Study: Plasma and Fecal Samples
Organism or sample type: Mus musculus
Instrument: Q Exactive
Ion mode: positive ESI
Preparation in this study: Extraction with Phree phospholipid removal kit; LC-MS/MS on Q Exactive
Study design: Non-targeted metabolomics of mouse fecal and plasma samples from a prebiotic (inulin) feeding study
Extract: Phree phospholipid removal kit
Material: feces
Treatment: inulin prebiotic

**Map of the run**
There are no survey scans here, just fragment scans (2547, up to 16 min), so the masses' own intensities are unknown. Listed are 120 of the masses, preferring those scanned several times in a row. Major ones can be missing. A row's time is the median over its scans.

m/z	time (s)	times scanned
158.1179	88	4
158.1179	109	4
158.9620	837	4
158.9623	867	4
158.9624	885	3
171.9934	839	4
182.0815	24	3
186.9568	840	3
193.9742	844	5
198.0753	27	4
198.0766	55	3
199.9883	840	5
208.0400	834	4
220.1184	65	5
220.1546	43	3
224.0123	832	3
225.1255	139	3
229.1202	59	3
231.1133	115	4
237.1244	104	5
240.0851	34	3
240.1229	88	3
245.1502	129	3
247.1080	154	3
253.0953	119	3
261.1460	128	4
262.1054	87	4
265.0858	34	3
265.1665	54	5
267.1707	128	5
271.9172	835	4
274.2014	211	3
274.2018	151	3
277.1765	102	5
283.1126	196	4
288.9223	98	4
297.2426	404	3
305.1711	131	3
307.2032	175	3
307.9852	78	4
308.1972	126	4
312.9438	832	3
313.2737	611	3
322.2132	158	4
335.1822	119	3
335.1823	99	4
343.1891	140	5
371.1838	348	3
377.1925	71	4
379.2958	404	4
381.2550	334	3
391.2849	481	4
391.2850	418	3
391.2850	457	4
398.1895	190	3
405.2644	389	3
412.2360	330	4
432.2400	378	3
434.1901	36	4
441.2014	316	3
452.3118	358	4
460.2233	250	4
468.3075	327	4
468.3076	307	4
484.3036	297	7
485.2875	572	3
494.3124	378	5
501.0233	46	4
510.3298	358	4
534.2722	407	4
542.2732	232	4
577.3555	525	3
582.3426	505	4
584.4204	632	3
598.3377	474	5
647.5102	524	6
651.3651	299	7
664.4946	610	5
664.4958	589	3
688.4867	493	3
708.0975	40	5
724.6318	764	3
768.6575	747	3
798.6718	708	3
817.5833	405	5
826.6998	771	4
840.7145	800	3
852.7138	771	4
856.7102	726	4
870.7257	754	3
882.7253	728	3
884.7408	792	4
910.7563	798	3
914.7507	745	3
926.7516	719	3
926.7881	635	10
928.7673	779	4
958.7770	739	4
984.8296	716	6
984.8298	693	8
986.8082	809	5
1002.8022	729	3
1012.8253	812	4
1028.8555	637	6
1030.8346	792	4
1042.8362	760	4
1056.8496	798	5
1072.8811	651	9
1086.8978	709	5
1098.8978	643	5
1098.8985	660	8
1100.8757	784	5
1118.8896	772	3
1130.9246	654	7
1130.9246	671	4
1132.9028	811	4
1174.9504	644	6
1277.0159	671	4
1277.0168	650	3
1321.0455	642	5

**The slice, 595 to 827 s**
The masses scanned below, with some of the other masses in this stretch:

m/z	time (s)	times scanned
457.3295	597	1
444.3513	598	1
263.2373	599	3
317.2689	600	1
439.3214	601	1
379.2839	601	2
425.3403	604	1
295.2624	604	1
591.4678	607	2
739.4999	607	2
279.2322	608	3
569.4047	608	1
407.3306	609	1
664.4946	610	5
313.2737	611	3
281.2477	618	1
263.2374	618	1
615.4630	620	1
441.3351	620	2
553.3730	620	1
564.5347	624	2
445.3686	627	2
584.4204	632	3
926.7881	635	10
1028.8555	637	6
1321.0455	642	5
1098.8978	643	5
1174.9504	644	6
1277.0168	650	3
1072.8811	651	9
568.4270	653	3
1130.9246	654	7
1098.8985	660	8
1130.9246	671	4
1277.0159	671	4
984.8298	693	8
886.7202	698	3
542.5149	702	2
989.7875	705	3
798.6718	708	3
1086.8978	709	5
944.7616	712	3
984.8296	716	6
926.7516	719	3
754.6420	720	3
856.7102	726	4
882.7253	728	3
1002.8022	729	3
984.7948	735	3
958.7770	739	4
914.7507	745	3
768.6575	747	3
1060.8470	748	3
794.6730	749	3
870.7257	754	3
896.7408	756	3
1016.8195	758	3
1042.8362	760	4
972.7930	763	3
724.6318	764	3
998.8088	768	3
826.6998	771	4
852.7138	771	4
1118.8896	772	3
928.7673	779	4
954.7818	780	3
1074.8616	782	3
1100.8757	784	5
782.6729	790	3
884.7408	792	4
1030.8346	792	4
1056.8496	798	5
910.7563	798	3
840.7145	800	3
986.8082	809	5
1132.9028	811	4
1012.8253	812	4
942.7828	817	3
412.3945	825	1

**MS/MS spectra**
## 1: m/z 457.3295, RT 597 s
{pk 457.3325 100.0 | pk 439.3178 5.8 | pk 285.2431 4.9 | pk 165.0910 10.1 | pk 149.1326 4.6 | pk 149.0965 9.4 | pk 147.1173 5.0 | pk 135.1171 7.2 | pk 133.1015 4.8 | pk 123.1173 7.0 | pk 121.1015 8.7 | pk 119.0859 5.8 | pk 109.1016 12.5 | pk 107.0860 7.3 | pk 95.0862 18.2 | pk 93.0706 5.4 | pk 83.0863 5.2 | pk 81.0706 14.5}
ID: Ion formula probably C29H45O4+. Another ion of the same compound would help confirm this.

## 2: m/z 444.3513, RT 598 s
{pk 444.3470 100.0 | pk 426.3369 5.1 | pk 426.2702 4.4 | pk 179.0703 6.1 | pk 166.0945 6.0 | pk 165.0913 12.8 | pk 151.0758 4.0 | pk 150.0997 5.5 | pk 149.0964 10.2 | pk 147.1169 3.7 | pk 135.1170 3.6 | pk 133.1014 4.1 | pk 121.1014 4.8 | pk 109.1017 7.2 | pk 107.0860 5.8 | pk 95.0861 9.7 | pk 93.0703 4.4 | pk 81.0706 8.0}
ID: Candidate ion formulas, none certain: C25H50NO3S+ 0.73. The first would be C25H49NO3S as [M+H]+. Under C25H50NO3S+: assigned ions: 165.0913 C10H13O2+, 149.0964 C10H13O+.

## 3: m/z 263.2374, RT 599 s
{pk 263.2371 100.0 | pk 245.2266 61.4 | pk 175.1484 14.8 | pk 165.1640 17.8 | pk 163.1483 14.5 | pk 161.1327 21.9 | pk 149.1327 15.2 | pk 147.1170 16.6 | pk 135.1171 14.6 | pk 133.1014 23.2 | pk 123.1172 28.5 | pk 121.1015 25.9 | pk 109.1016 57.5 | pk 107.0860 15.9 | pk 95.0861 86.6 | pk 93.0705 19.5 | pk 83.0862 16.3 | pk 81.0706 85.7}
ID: Fragments: 95.0861 C7H11+, 81.0706 C6H9+. Composition C18H31O+; not identified further. Likely class: Fatty Acyls.

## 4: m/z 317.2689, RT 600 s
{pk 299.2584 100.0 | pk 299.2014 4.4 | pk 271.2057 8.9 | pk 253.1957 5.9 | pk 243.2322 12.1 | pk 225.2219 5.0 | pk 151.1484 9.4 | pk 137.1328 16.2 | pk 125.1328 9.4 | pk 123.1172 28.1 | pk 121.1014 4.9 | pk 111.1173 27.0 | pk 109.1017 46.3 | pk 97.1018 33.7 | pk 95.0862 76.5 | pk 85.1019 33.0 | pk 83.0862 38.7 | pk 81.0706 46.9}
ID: Lipid MG 15:0 (C18H36O4, [M+H]+); chains and positions are not fixed.

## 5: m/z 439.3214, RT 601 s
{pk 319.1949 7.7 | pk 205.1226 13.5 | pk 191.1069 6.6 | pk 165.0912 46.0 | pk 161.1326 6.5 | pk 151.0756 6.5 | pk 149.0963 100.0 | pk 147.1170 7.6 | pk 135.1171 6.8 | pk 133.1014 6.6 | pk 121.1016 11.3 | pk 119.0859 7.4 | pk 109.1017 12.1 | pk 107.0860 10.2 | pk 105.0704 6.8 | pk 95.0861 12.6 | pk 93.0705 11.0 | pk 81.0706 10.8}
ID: Composition C29H43O3+; not identified further. Likely class: Prenol lipids.

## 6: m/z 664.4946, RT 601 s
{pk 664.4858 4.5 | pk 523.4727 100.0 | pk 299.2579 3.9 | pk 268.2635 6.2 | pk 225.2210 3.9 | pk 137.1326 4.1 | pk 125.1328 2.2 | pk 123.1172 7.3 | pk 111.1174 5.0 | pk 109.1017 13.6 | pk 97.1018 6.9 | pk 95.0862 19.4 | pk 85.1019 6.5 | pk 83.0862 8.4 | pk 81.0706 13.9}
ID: Lipid: PE 30:0 (C35H70NO8P, [M+H]+).

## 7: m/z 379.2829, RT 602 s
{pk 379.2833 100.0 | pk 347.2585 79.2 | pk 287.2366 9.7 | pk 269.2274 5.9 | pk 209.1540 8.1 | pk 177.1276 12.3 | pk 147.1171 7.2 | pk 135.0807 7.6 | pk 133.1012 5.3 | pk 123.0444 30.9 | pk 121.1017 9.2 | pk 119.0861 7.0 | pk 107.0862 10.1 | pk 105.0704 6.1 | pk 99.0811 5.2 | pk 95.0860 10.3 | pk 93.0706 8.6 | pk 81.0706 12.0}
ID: Likely formula C23H38O4 ([M+H]+, ion C23H39O4+).

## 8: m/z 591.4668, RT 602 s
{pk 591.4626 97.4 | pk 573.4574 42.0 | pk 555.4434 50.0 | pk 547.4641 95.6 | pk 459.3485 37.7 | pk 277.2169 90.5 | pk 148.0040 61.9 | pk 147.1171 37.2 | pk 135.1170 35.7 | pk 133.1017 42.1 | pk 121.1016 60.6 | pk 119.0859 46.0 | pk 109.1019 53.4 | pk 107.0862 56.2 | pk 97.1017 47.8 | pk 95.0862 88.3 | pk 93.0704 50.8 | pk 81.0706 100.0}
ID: Composition C36H63O6+; not identified further.

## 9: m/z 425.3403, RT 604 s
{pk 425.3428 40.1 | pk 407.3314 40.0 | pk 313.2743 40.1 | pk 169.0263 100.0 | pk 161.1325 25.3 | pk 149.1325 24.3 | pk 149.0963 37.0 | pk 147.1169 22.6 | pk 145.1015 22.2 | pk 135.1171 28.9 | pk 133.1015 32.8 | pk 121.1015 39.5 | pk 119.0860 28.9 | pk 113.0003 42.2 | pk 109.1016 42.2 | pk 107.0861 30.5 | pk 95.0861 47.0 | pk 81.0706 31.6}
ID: Composition C29H45O2+; not identified further. This scan alone may not settle the call.
Structure candidates for C29H44O2 [M+H]+, most likely first: 0.06 CC1CCC2(C=O)CCC3(C)C(=CCC4C5(C)CCC(=O)C(C)(C)C5CCC43C)C2C1; 0.05 C=C(C)C1CCC2(C=O)CCC3(C)C(CCC4C5(C)CCC(=O)C(C)C5CCC43C)C12; 0.89 none of these

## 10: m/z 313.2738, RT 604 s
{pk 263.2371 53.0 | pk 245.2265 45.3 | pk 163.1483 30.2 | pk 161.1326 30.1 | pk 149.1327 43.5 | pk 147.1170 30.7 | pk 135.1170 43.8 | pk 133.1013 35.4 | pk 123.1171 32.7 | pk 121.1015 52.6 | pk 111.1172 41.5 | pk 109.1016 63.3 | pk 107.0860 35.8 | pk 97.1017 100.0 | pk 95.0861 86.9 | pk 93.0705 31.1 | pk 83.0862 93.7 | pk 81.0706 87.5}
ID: Assigned product ions: 97.1017 C7H13+, 83.0862 C6H11+. Composition C19H37O3+; not identified further. Likely class: Fatty Acyls.

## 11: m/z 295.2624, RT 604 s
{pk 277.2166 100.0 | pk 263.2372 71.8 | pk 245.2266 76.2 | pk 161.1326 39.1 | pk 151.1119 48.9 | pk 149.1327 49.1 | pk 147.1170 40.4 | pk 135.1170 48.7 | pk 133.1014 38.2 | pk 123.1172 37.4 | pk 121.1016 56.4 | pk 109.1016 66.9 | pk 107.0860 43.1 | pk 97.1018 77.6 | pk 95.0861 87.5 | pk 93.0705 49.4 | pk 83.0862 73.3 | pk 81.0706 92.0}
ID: Fragments: 95.0861 C7H11+, 81.0706 C6H9+. Composition C19H35O2+; not identified further. Likely class: Fatty Acyls.

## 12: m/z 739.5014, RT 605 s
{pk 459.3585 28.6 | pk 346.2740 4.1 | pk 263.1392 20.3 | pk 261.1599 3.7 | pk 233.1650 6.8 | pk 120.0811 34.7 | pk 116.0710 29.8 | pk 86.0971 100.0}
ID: Assigned product ions: 120.0811 C8H10N+, 86.0971 C5H12N+. Likely formula C42H66N4O7 ([M+H]+, ion C42H67N4O7+). Likely class: Carboxylic acids and derivatives.
Structure candidates for C42H66N4O7 [M+H]+, most likely first: 0.18 CCCCCC=CCC=CCCCCCCCC(=O)NC(C(=O)NC(C(=O)NC(Cc1ccccc1)C(=O)N1CCCC1C(=O)O)C(C)CC)C(C)O (in silico); 0.82 none of these

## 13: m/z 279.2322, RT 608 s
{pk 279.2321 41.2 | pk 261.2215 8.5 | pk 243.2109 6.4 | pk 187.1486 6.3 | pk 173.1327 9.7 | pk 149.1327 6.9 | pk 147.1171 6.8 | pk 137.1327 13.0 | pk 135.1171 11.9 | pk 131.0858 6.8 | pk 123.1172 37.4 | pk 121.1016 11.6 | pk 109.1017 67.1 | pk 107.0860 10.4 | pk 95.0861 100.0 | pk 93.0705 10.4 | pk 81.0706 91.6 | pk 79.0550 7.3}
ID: Lipid FA 18:3 (C18H30O2, [M+H]+), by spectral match. Class: fatty acid.

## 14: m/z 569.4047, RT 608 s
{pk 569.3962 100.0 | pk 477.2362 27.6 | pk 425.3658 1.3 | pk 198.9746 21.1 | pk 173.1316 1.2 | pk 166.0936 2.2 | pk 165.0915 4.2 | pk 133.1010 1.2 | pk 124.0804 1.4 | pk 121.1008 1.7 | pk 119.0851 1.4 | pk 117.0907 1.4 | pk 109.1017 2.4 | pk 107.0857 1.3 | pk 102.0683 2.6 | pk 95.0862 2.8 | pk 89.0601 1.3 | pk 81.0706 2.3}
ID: Low-mass fragments fit 121.1008 C9H13+, 119.0851 C9H11+, 109.1017 C8H13+, 95.0862 C7H11+, 81.0706 C6H9+.

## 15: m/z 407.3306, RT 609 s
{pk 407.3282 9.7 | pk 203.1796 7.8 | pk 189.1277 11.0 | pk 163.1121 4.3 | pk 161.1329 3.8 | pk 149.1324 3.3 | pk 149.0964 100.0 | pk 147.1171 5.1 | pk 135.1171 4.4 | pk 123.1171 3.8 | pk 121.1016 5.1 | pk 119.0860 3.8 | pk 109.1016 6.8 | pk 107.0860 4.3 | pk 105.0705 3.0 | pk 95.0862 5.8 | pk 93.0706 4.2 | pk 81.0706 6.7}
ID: Ion formula probably C29H43O+. Another ion of the same compound would help confirm this.

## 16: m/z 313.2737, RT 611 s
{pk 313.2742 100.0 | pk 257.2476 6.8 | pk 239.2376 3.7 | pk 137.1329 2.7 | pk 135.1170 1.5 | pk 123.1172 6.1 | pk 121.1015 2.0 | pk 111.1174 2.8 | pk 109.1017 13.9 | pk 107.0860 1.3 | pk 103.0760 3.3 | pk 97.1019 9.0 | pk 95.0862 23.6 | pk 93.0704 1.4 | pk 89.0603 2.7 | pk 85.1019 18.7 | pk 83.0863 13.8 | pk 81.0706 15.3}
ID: Composition C19H37O3+; not identified further. Possibly formed in the source.

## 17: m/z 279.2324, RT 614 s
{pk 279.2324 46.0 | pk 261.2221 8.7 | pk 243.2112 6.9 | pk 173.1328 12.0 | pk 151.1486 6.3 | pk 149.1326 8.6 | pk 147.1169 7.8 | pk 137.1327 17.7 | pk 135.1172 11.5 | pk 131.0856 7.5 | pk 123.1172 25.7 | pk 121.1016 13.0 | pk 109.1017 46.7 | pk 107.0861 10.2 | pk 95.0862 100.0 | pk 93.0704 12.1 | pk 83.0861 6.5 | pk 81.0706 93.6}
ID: Assigned ions: 123.1172 C9H15+, 109.1017 C8H13+, 95.0862 C7H11+, 81.0706 C6H9+. [M+H]+ of FA 18:3, C18H30O2; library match, given at the level the spectrum supports. The chain is known only by its carbons and double bonds. Belongs to fatty acid.

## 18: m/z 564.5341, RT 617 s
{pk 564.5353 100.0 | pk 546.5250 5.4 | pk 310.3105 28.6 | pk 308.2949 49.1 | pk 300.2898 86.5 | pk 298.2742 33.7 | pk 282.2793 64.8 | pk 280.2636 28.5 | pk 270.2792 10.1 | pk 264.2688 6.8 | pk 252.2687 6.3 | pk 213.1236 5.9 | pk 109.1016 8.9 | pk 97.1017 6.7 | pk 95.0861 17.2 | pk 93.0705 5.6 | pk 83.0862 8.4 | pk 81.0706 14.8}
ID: Fragments: 310.3105 C20H40NO+, 308.2949 C20H38NO+, 300.2898 C18H38NO2+, 298.2742 C18H36NO2+, 282.2793 C18H36NO+, 280.2636 C18H34NO+. Probably Cer 36:2;O2, C36H69NO3, as [M+H]+.

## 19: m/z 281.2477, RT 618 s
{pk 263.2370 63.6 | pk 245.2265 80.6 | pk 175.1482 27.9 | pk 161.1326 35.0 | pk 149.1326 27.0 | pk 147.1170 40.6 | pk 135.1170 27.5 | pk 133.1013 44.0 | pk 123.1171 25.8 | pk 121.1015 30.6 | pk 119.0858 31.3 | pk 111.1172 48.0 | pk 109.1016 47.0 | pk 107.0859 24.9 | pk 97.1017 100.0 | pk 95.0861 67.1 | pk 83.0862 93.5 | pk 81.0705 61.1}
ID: Composition C18H33O2+; not identified further. Likely class: Fatty Acyls.

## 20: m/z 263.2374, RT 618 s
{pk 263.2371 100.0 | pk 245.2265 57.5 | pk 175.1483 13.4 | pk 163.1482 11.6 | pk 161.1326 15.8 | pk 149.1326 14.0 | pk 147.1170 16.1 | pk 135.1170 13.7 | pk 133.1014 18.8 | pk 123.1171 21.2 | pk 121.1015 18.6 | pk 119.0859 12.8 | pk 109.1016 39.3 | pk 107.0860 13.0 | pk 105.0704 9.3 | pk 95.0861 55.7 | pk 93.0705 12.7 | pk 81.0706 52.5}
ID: Composition C18H31O+; not identified further. Likely class: Fatty Acyls.

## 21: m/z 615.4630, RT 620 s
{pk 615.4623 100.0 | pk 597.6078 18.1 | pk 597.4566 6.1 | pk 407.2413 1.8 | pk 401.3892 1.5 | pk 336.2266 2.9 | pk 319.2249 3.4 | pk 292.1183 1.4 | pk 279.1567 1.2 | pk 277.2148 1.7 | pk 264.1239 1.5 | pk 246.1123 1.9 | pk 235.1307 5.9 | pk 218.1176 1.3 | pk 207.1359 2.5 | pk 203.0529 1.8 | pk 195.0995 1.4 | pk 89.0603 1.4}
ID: Low-mass fragments fit 89.0603 C4H9O2+.

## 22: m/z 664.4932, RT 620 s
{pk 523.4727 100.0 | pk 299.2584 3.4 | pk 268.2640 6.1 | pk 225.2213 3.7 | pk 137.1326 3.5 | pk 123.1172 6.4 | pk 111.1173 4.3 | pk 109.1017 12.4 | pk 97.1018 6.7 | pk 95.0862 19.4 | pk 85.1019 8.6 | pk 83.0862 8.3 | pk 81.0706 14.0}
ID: Fragments are those of a phosphatidylethanolamine. Mass fits PE 30:0, C35H70NO8P, as [M+H]+.

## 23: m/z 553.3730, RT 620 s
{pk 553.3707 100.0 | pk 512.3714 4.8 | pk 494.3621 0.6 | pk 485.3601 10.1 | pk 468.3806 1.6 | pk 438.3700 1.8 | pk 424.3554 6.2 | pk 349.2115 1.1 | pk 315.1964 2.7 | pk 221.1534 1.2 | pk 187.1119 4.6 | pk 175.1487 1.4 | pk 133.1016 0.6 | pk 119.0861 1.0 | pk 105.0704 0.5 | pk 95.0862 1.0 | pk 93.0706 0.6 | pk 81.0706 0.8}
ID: Low-mass fragments fit 133.1016 C10H13+, 119.0861 C9H11+, 95.0862 C7H11+, 93.0706 C7H9+, 81.0706 C6H9+.

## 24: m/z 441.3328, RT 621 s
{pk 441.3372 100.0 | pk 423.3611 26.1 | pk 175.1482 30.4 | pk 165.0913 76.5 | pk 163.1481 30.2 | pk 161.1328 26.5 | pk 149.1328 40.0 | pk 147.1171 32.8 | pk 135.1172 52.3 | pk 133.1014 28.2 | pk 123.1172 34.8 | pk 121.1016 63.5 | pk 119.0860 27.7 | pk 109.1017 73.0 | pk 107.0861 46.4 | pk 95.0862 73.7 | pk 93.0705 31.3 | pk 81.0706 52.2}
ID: Candidate ion formulas, none certain: C24H45N2O5+ 0.76. Under C24H45N2O5+: assigned ions: 165.0913 C10H13O2+, 95.0862 C7H11+.

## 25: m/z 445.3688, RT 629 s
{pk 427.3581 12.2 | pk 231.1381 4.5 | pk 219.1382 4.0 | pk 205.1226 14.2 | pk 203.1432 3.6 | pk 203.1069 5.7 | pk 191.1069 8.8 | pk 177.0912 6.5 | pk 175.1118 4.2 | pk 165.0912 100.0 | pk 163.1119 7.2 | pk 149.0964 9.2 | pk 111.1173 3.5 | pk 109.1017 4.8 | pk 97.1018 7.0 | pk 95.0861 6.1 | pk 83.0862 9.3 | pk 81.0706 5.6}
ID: Composition C29H49O3+; not identified further. Likely class: Prenol lipids.

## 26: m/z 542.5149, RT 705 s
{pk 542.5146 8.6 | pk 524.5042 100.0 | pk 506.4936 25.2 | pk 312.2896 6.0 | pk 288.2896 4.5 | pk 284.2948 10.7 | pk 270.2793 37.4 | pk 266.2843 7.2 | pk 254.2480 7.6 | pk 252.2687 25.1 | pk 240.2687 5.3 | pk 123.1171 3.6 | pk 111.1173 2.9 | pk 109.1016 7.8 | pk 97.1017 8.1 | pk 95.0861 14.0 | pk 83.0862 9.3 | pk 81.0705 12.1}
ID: Fragments: 524.5042 C33H66NO3+, 506.4936 C33H64NO2+, 270.2793 C17H36NO+. Likely formula C33H67NO4 ([M+H]+, ion C33H68NO4+). Likely class: Sphingolipids.

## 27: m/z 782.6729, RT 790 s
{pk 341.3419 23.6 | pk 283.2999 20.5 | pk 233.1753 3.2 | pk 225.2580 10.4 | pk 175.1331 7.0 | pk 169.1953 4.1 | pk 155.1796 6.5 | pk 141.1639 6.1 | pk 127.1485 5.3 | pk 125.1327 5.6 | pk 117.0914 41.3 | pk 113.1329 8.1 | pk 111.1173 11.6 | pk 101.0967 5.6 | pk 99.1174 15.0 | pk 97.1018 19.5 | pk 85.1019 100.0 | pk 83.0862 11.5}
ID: Likely formula C43H88O10 ([M+NH4]+, ion C43H92NO10+). Likely class: Organooxygen compounds.
Structure candidates for C43H88O10 [M+NH4]+, most likely first: 0.19 CCCCCCCCCCCCCCCCOCC(C)OCC(C)OCC(C)OCC(C)OCC(C)OCC(C)OCC(C)OCC(C)OCC(C)O (in silico); 0.81 none of these

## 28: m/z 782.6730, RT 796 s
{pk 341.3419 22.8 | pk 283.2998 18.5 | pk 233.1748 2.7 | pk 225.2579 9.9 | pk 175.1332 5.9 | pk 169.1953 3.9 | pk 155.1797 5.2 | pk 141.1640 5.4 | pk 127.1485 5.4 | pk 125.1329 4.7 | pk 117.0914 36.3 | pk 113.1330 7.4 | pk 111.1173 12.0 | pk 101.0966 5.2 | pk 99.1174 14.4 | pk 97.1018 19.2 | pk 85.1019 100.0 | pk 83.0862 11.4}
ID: Fragments: 341.3419 C22H45O2+, 283.2998 C19H39O+, 117.0914 C6H13O2+, 99.1174 C7H15+, 97.1018 C7H13+, 85.1019 C6H13+. Likely formula C43H88O10 ([M+NH4]+, ion C43H92NO10+). Likely class: Organooxygen compounds.
Structure candidates for C43H88O10 [M+NH4]+, most likely first: 0.19 CCCCCCCCCCCCCCCCOCC(C)OCC(C)OCC(C)OCC(C)OCC(C)OCC(C)OCC(C)OCC(C)OCC(C)O (in silico); 0.81 none of these

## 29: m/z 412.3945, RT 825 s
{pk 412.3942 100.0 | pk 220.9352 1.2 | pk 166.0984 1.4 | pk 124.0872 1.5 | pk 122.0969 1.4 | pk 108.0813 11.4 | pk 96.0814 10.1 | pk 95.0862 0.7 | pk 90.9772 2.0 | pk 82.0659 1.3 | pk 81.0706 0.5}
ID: Likely formula C29H49N ([M+H]+, ion C29H50N+). Likely class: Steroids and steroid derivatives.
Structure candidates for C29H49N [M+H]+, most likely first: 0.19 CCC(CCC(C)C1CCC2C3CCC4=CC(=N)CCC4(C)C3CCC12C)C(C)C (in silico); 0.81 none of these

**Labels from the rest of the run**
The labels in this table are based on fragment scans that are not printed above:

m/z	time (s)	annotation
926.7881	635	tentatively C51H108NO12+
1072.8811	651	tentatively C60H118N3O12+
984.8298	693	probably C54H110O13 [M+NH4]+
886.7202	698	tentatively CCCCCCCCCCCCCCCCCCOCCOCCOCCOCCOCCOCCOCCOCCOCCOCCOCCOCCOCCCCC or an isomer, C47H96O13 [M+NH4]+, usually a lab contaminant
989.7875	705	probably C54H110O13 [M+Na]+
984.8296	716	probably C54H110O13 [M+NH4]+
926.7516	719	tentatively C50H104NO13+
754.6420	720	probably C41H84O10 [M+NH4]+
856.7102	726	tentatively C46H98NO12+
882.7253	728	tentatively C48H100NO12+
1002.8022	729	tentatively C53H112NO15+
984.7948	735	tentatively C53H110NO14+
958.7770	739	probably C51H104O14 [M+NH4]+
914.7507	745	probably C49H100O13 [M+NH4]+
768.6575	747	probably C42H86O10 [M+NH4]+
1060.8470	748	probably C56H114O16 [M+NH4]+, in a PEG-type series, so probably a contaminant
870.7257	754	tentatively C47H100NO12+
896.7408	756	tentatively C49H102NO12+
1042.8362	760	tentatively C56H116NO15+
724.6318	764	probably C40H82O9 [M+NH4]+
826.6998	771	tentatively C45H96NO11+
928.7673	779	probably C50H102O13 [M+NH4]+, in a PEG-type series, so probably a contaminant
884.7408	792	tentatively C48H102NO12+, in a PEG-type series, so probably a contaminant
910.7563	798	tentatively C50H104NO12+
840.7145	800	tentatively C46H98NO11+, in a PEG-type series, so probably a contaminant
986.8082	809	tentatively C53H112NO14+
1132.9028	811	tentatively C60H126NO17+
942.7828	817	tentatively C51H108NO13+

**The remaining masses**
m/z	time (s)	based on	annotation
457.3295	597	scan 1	tentatively C29H45O4+
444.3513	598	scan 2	not assigned
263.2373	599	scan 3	C18H31O+
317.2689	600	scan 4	MG 15:0, C18H36O4 [M+H]+
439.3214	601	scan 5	C29H43O3+
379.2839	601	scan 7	probably C23H38O4 [M+H]+
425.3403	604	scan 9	probably C29H45O2+
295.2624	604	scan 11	C19H35O2+
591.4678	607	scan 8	C36H63O6+
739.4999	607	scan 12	probably C42H66N4O7 [M+H]+
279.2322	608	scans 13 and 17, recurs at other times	putatively FA 18:3, C18H30O2 [M+H]+ (perhaps background, or a peak's tail)
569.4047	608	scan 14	not assigned
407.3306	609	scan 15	tentatively C29H43O+
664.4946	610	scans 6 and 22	PE 30:0, C35H70NO8P [M+H]+
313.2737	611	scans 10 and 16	C19H37O3+
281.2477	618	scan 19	C18H33O2+
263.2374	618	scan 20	C18H31O+
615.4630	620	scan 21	not assigned
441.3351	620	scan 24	not assigned
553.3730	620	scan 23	not assigned
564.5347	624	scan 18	likely Cer 36:2;O2, C36H69NO3 [M+H]+
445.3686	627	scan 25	C29H49O3+
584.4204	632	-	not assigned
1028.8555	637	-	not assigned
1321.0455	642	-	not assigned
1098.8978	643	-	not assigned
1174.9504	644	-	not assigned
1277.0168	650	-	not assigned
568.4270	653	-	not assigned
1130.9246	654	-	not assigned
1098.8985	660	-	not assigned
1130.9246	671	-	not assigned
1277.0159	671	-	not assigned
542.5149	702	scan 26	probably C33H67NO4 [M+H]+
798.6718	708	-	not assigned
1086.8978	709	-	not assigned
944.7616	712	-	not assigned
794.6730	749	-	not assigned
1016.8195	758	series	probably an ethoxylated polymer, in a series with steps of C2H4O
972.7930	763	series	probably an ethoxylated polymer, in a series with steps of C2H4O
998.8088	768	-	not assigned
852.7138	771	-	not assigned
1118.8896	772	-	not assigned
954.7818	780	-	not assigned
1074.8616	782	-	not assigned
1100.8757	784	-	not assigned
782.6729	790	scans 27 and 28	probably C43H88O10 [M+NH4]+
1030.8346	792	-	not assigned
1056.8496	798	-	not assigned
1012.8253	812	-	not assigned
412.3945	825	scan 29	probably C29H49N [M+H]+